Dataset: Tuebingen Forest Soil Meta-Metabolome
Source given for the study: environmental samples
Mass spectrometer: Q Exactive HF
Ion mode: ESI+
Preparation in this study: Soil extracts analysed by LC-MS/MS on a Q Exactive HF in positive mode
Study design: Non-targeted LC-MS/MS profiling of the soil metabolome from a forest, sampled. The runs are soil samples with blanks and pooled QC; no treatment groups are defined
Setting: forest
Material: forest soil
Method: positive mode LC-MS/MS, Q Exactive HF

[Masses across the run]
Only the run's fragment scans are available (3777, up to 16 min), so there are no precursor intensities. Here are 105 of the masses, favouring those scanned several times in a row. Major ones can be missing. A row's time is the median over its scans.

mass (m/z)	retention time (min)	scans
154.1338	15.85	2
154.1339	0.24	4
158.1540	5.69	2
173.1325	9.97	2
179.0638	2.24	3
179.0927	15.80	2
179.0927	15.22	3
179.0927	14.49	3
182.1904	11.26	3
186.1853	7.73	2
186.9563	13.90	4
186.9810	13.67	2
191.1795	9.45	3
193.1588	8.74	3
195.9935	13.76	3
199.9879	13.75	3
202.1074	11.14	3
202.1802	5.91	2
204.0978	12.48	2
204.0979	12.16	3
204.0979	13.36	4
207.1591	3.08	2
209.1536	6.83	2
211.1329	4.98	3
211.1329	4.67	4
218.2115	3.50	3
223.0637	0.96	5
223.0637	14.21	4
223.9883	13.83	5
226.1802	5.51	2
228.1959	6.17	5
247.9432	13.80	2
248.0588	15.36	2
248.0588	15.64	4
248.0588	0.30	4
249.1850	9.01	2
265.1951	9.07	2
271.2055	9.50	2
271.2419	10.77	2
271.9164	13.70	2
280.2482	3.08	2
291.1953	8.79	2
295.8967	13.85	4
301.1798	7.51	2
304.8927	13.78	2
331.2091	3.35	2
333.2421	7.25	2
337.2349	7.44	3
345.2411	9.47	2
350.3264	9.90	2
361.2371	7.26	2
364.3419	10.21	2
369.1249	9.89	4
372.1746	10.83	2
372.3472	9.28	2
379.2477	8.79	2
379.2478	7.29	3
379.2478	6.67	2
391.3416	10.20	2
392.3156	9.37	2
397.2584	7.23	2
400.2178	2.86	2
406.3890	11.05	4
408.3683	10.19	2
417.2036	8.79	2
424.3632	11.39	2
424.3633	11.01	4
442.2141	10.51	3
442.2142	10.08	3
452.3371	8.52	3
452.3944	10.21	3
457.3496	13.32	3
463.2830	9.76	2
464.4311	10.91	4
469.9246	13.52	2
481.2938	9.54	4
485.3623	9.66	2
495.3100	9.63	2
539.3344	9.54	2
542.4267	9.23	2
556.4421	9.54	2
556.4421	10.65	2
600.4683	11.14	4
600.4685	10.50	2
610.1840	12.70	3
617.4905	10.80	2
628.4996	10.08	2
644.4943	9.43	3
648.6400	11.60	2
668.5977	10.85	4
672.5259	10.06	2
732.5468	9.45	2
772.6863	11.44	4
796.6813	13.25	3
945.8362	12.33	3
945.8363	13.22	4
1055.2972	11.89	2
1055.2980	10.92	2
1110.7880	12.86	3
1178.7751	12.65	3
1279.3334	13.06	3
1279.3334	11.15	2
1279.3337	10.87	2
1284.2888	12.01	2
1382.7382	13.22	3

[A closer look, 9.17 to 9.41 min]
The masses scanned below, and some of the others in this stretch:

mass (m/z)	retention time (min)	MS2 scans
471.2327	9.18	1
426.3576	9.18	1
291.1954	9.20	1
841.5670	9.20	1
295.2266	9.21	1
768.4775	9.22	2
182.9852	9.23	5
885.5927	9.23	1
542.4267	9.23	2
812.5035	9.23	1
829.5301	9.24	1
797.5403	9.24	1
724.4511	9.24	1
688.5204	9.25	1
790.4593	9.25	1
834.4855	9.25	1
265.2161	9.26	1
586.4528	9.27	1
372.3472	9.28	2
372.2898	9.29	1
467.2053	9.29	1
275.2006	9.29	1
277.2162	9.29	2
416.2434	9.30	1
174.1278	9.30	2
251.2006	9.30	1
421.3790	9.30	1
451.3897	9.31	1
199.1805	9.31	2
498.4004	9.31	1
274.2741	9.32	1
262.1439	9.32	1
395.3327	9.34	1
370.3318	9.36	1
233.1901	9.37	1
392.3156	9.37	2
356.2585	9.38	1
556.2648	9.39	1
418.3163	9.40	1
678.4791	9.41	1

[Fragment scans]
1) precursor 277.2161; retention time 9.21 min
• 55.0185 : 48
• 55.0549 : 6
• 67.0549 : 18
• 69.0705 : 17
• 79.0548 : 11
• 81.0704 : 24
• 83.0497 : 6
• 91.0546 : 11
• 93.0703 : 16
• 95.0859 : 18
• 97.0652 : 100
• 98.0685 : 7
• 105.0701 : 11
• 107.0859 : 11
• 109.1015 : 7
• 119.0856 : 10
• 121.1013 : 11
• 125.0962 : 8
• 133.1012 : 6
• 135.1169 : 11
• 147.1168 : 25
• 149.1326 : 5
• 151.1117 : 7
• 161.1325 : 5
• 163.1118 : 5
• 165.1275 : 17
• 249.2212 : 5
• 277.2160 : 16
Composition C18H29O2+; not identified further.
Assigned peaks: 55.0185 C3H3O+ | 55.0549 C4H7+ | 67.0549 C5H7+ | 69.0705 C5H9+ | 79.0548 C6H7+ | 81.0704 C6H9+ | 83.0497 C5H7O+ | 91.0546 C7H7+ | 93.0703 C7H9+ | 95.0859 C7H11+ | 97.0652 C6H9O+ | 105.0701 C8H9+ | 107.0859 C8H11+ | 109.1015 C8H13+ | 119.0856 C9H11+ | 121.1013 C9H13+ | 125.0962 C8H13O+ | 133.1012 C10H13+ | 135.1169 C10H15+ | 147.1168 C11H15+ | 149.1326 C11H17+ | 151.1117 C10H15O+ | 161.1325 C12H17+ | 163.1118 C11H15O+ | 165.1275 C11H17O+ | 249.2212 C17H29O+ | 277.2160 C18H29O2+ precursor

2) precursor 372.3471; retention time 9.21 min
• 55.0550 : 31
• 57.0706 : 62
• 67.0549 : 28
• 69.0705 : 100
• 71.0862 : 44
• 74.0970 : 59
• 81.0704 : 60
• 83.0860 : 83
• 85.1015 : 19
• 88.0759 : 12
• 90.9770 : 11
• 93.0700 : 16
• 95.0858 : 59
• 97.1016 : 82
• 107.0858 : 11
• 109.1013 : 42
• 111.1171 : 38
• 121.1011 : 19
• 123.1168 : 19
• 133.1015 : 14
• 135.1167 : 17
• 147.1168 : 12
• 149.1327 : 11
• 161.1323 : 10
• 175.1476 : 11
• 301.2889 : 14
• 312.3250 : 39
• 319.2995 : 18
Composition C22H46NO3+; not identified further.
Assigned peaks: 55.0550 C4H7+ | 57.0706 C4H9+ | 67.0549 C5H7+ | 69.0705 C5H9+ | 71.0862 C5H11+ | 81.0704 C6H9+ | 83.0860 C6H11+ | 85.1015 C6H13+ | 93.0700 C7H9+ | 95.0858 C7H11+ | 97.1016 C7H13+ | 107.0858 C8H11+ | 109.1013 C8H13+ | 111.1171 C8H15+ | 121.1011 C9H13+ | 123.1168 C9H15+ | 133.1015 C10H13+ | 135.1167 C10H15+ | 147.1168 C11H15+ | 149.1327 C11H17+ | 161.1323 C12H17+ | 175.1476 C13H19+ | 301.2889 C22H37+ | 319.2995 C22H39O+

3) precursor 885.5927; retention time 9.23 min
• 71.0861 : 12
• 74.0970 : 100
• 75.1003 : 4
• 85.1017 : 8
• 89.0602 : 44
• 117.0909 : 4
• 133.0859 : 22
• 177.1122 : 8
Low-mass fragments fit 133.0859 C6H13O3+, 89.0602 C4H9O2+, 85.1017 C6H13+, 74.0970 C4H12N+, 71.0861 C5H11+.

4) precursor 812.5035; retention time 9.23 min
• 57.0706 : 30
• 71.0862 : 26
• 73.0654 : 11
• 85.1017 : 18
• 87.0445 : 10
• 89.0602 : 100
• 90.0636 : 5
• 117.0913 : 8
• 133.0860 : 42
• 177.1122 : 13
Tentatively CCCCCCCCCCCCOCCOCCOCCOCCOCCOCCOCCOCCOCCOCCOCCOCCOS(=O)(=O)O or a related isomer (C36H74O16S, [M+NH4]+).
Assigned peaks: 57.0706 C4H9+ | 71.0862 C5H11+ | 73.0654 C4H9O+ | 85.1017 C6H13+ | 87.0445 C4H7O2+ | 89.0602 C4H9O2+ | 117.0913 C6H13O2+ | 133.0860 C6H13O3+ | 177.1122 C8H17O4+

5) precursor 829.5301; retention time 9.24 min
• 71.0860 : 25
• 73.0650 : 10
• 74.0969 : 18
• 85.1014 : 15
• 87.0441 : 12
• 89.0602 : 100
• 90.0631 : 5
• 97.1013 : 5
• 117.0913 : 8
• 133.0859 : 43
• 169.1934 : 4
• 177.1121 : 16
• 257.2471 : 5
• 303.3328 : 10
Low-mass fragments fit 133.0859 C6H13O3+, 117.0913 C6H13O2+, 97.1013 C7H13+, 89.0602 C4H9O2+, 87.0441 C4H7O2+, 85.1014 C6H13+, 74.0969 C4H12N+, 73.0650 C4H9O+, 71.0860 C5H11+.

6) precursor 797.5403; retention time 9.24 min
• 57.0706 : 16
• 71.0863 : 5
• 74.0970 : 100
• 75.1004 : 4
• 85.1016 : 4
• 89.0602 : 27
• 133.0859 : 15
Low-mass fragments fit 133.0859 C6H13O3+, 89.0602 C4H9O2+, 74.0970 C4H12N+.

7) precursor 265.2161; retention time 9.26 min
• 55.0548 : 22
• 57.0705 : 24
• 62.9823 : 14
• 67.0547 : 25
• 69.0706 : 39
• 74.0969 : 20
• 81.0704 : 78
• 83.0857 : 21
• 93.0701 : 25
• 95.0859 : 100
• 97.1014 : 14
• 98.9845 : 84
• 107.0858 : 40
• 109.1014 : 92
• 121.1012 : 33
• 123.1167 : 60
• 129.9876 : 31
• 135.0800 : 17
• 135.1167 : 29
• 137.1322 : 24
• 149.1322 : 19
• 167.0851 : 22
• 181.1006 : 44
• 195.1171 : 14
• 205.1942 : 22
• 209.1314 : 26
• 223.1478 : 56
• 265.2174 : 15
Composition C17H29O2+; not identified further.
Assigned peaks: 55.0548 C4H7+ | 57.0705 C4H9+ | 67.0547 C5H7+ | 69.0706 C5H9+ | 81.0704 C6H9+ | 83.0857 C6H11+ | 93.0701 C7H9+ | 95.0859 C7H11+ | 97.1014 C7H13+ | 107.0858 C8H11+ | 109.1014 C8H13+ | 121.1012 C9H13+ | 123.1167 C9H15+ | 135.0800 C9H11O+ | 135.1167 C10H15+ | 137.1322 C10H17+ | 149.1322 C11H17+ | 265.2174 C17H29O2+ precursor

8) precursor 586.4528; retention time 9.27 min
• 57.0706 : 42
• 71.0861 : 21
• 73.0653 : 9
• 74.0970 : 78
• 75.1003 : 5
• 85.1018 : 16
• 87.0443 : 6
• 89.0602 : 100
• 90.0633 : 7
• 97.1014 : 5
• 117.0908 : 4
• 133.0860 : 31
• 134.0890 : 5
Composition C29H64NO10+; not identified further.
Assigned peaks: 57.0706 C4H9+ | 71.0861 C5H11+ | 73.0653 C4H9O+ | 85.1018 C6H13+ | 87.0443 C4H7O2+ | 89.0602 C4H9O2+ | 97.1014 C7H13+ | 117.0908 C6H13O2+ | 133.0860 C6H13O3+

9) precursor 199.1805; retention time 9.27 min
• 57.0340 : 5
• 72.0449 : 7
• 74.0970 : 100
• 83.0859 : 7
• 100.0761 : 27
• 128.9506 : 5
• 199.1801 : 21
C11H23N2O+; most likely C11H22N2O as [M+H]+. No structure assigned.
Ranked candidates for C11H22N2O [M+H]+: 3-cyclohexyl-1,1-diethylurea, CCN(CC)C(=O)NC1CCCCC1: 20% | none of these: 80%
Assigned peaks: 57.0340 C3H5O+ | 72.0449 C3H6NO+ | 74.0970 C4H12N+ | 83.0859 C6H11+ | 100.0761 C5H10NO+ | 199.1801 C11H23N2O+ precursor

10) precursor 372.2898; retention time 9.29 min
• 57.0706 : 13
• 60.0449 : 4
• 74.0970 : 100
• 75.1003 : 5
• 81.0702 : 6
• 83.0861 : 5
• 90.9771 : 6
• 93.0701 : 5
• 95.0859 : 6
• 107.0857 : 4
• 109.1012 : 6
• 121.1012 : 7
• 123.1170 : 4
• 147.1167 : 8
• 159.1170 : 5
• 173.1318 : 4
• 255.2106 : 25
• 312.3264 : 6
Composition C24H38NO2+; not identified further.
Assigned peaks: 57.0706 C4H9+ | 60.0449 C2H6NO+ | 74.0970 C4H12N+ | 81.0702 C6H9+ | 83.0861 C6H11+ | 93.0701 C7H9+ | 95.0859 C7H11+ | 107.0857 C8H11+ | 109.1012 C8H13+ | 121.1012 C9H13+ | 123.1170 C9H15+ | 147.1167 C11H15+ | 159.1170 C12H15+ | 255.2106 C19H27+

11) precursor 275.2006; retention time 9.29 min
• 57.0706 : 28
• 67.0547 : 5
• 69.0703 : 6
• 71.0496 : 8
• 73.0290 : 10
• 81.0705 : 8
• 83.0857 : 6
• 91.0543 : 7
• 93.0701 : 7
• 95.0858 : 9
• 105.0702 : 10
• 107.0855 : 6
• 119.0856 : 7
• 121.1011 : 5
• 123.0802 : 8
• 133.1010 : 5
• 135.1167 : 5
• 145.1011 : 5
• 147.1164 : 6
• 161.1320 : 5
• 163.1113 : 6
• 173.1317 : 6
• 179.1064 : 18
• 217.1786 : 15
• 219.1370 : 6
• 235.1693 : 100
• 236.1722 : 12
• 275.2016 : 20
Composition C18H27O2+; not identified further.
Assigned peaks: 57.0706 C4H9+ | 67.0547 C5H7+ | 69.0703 C5H9+ | 71.0496 C4H7O+ | 73.0290 C3H5O2+ | 81.0705 C6H9+ | 83.0857 C6H11+ | 91.0543 C7H7+ | 93.0701 C7H9+ | 95.0858 C7H11+ | 105.0702 C8H9+ | 107.0855 C8H11+ | 119.0856 C9H11+ | 121.1011 C9H13+ | 123.0802 C8H11O+ | 133.1010 C10H13+ | 135.1167 C10H15+ | 145.1011 C11H13+ | 147.1164 C11H15+ | 161.1320 C12H17+ | 163.1113 C11H15O+ | 179.1064 C11H15O2+ | 235.1693 C15H23O2+ | 275.2016 C18H27O2+ precursor

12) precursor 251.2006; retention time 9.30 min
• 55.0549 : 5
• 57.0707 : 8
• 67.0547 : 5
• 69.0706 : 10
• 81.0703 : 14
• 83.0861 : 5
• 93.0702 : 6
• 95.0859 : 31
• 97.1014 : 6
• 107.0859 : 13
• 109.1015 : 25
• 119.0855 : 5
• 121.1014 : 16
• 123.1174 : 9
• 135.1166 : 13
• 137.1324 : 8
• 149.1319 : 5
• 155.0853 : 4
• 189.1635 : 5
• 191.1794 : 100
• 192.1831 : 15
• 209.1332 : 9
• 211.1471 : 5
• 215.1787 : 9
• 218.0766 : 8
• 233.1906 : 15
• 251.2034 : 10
C16H27O2+; most likely C16H26O2 as [M+H]+. No structure assigned.
Ranked candidates for C16H26O2 [M+H]+: Sclareolide, CC1(C)CCCC2(C)C1CCC1(C)OC(=O)CC12: 38% | CC1CCC2C(C)(C)CCCC23CC(=O)OC13C: 4% | CC1CC2C(C)(C)CCCC2(C)C2CC(=O)OC12: 4% | CC1CCCC2(C)C1CCC(C)C21CCC(=O)O1: 3% | none of these: 51%
Assigned peaks: 55.0549 C4H7+ | 57.0707 C4H9+ | 67.0547 C5H7+ | 69.0706 C5H9+ | 81.0703 C6H9+ | 83.0861 C6H11+ | 93.0702 C7H9+ | 95.0859 C7H11+ | 97.1014 C7H13+ | 107.0859 C8H11+ | 109.1015 C8H13+ | 119.0855 C9H11+ | 121.1014 C9H13+ | 123.1174 C9H15+ | 135.1166 C10H15+ | 137.1324 C10H17+ | 149.1319 C11H17+ | 189.1635 C14H21+ | 191.1794 C14H23+ | 233.1906 C16H25O+ | 251.2034 C16H27O2+ precursor

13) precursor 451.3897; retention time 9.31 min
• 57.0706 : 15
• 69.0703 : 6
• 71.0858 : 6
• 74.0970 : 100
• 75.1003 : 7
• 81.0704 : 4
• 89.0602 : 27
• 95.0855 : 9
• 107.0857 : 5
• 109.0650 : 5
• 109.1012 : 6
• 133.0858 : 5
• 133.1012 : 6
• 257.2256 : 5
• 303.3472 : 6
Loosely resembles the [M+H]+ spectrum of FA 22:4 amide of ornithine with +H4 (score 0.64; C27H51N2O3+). Tentative formulas, best first: C27H51N2O3+ 0.68. The first would be C27H50N2O3 as [M+H]+. Assuming C27H51N2O3+: assigned product ions: 133.1012 C10H13+, 109.1012 C8H13+, 109.0650 C7H9O+, 107.0857 C8H11+, 95.0855 C7H11+, 81.0704 C6H9+, 74.0970 C4H12N+, 71.0858 C5H11+, 69.0703 C5H9+, 57.0706 C4H9+.

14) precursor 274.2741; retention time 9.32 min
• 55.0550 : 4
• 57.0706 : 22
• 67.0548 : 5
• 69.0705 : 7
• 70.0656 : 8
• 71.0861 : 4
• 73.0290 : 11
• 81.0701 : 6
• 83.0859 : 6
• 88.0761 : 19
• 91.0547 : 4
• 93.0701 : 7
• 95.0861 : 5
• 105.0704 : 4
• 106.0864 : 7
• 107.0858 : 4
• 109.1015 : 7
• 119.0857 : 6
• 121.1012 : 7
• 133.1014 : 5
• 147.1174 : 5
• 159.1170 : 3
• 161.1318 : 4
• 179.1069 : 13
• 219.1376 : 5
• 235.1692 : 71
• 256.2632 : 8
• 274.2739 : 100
Composition C16H36NO2+; not identified further. A better scan would help confirm this.

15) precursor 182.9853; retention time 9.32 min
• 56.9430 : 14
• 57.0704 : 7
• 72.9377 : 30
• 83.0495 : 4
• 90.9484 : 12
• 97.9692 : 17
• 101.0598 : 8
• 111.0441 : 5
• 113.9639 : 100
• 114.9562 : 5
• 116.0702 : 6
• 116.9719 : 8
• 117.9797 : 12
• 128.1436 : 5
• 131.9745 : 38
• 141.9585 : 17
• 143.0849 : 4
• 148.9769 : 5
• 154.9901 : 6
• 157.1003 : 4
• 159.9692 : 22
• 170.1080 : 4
Reads as inorganic or metal-containing ion.

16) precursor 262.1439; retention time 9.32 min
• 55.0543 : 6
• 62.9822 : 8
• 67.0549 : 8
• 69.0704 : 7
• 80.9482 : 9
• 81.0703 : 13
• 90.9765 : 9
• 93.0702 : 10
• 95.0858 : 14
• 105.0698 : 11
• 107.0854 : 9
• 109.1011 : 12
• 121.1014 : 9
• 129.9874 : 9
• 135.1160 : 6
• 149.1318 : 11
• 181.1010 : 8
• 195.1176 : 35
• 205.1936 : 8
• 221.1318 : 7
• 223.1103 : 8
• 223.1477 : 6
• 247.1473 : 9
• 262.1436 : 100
Composition C15H20NO3+; not identified further.

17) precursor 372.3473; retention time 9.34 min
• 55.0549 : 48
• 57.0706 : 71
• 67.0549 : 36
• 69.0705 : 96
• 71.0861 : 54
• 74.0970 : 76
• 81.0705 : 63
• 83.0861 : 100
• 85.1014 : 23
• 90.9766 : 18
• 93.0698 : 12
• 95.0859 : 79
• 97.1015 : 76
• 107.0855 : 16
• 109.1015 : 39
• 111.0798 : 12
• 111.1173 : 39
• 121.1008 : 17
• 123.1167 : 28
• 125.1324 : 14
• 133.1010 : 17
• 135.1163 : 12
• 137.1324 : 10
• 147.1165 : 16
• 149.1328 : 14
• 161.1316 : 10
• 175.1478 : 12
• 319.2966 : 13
Composition C22H46NO3+; not identified further.
Assigned peaks: 55.0549 C4H7+ | 57.0706 C4H9+ | 67.0549 C5H7+ | 69.0705 C5H9+ | 71.0861 C5H11+ | 81.0705 C6H9+ | 83.0861 C6H11+ | 85.1014 C6H13+ | 93.0698 C7H9+ | 95.0859 C7H11+ | 97.1015 C7H13+ | 107.0855 C8H11+ | 109.1015 C8H13+ | 111.0798 C7H11O+ | 111.1173 C8H15+ | 121.1008 C9H13+ | 123.1167 C9H15+ | 125.1324 C9H17+ | 133.1010 C10H13+ | 135.1163 C10H15+ | 137.1324 C10H17+ | 147.1165 C11H15+ | 149.1328 C11H17+ | 175.1478 C13H19+

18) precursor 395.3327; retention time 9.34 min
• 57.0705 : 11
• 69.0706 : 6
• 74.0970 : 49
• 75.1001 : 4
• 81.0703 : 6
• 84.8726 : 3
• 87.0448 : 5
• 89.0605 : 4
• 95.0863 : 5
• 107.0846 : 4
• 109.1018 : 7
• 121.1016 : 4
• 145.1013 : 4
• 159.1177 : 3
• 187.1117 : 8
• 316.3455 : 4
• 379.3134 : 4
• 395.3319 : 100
Low-mass fragments fit 145.1013 C11H13+, 121.1016 C9H13+, 109.1018 C8H13+, 81.0703 C6H9+, 74.0970 C4H12N+.

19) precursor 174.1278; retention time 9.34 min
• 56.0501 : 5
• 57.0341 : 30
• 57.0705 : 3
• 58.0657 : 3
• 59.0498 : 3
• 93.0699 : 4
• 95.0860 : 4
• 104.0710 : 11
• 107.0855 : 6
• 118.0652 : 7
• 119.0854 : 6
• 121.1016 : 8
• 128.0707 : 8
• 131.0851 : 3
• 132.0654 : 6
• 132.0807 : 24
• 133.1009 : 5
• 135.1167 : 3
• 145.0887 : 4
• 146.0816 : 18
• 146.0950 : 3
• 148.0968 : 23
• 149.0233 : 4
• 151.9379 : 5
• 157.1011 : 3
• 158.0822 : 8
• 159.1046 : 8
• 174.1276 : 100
Tentative composition C12H16N+.

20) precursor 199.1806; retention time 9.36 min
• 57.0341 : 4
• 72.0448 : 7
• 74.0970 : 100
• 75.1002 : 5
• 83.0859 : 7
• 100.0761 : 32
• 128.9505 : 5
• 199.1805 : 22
C11H23N2O+; most likely C11H22N2O as [M+H]+. No structure assigned.
Ranked candidates for C11H22N2O [M+H]+: 3-cyclohexyl-1,1-diethylurea, CCN(CC)C(=O)NC1CCCCC1: 20% | none of these: 80%
Assigned peaks: 57.0341 C3H5O+ | 72.0448 C3H6NO+ | 74.0970 C4H12N+ | 83.0859 C6H11+ | 100.0761 C5H10NO+ | 199.1805 C11H23N2O+ precursor

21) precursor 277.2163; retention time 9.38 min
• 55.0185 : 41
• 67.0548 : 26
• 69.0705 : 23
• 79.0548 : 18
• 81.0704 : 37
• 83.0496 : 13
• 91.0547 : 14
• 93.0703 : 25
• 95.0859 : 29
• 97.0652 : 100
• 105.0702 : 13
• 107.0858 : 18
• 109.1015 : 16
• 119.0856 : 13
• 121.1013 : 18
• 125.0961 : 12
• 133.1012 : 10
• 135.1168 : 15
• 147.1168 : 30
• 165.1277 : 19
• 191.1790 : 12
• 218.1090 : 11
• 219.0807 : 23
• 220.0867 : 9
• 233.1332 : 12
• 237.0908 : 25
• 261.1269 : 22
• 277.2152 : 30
Composition C18H29O2+; not identified further.
Assigned peaks: 55.0185 C3H3O+ | 67.0548 C5H7+ | 69.0705 C5H9+ | 79.0548 C6H7+ | 81.0704 C6H9+ | 83.0496 C5H7O+ | 91.0547 C7H7+ | 93.0703 C7H9+ | 95.0859 C7H11+ | 97.0652 C6H9O+ | 105.0702 C8H9+ | 107.0858 C8H11+ | 109.1015 C8H13+ | 119.0856 C9H11+ | 121.1013 C9H13+ | 125.0961 C8H13O+ | 133.1012 C10H13+ | 135.1168 C10H15+ | 147.1168 C11H15+ | 165.1277 C11H17O+ | 191.1790 C14H23+ | 277.2152 C18H29O2+ precursor

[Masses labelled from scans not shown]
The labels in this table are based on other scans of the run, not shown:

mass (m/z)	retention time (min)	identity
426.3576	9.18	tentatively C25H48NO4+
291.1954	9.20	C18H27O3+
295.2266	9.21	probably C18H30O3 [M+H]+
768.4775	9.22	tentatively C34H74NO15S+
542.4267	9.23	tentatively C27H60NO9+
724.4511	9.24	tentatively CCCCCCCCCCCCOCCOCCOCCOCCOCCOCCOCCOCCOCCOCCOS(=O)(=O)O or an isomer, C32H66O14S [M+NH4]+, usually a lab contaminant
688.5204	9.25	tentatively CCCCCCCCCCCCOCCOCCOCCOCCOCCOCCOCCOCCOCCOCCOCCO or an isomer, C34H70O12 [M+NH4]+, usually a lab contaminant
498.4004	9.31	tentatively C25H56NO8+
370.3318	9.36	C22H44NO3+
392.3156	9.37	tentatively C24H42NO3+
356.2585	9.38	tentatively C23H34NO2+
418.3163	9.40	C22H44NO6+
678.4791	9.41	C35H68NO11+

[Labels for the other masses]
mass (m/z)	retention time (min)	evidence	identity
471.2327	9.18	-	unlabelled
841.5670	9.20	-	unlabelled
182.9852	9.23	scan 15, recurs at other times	probably an inorganic or metal-containing ion (perhaps background, or a peak's tail)
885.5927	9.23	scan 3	unlabelled
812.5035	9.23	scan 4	tentatively CCCCCCCCCCCCOCCOCCOCCOCCOCCOCCOCCOCCOCCOCCOCCOCCOS(=O)(=O)O or an isomer, C36H74O16S [M+NH4]+, usually a lab contaminant
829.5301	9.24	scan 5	unlabelled
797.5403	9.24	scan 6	unlabelled
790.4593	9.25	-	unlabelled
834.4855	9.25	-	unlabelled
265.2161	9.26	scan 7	C17H29O2+
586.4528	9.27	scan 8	C29H64NO10+
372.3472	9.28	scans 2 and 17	C22H46NO3+
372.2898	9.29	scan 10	C24H38NO2+
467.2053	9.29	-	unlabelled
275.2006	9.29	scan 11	C18H27O2+
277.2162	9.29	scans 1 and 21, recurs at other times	C18H29O2+ (perhaps background, or a peak's tail)
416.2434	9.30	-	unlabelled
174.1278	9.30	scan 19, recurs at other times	tentatively C12H16N+ (perhaps background, or a peak's tail)
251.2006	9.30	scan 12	probably C16H26O2 [M+H]+
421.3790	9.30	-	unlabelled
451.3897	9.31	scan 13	unlabelled
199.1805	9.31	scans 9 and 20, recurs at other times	probably C11H22N2O [M+H]+ (perhaps background, or a peak's tail)
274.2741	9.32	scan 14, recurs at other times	probably C16H36NO2+ (perhaps background, or a peak's tail)
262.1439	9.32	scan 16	probably C15H20NO3+
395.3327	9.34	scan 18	unlabelled
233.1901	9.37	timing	probably [M+H-H2O]+ of the molecule that gives 251.2006 (C16H26O2)
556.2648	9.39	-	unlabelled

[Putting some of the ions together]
- At 9.30 min, 2 masses probably come from one molecule, C16H26O2: 251.2006 [M+H]+ and 233.1901 [M+H-H2O]+.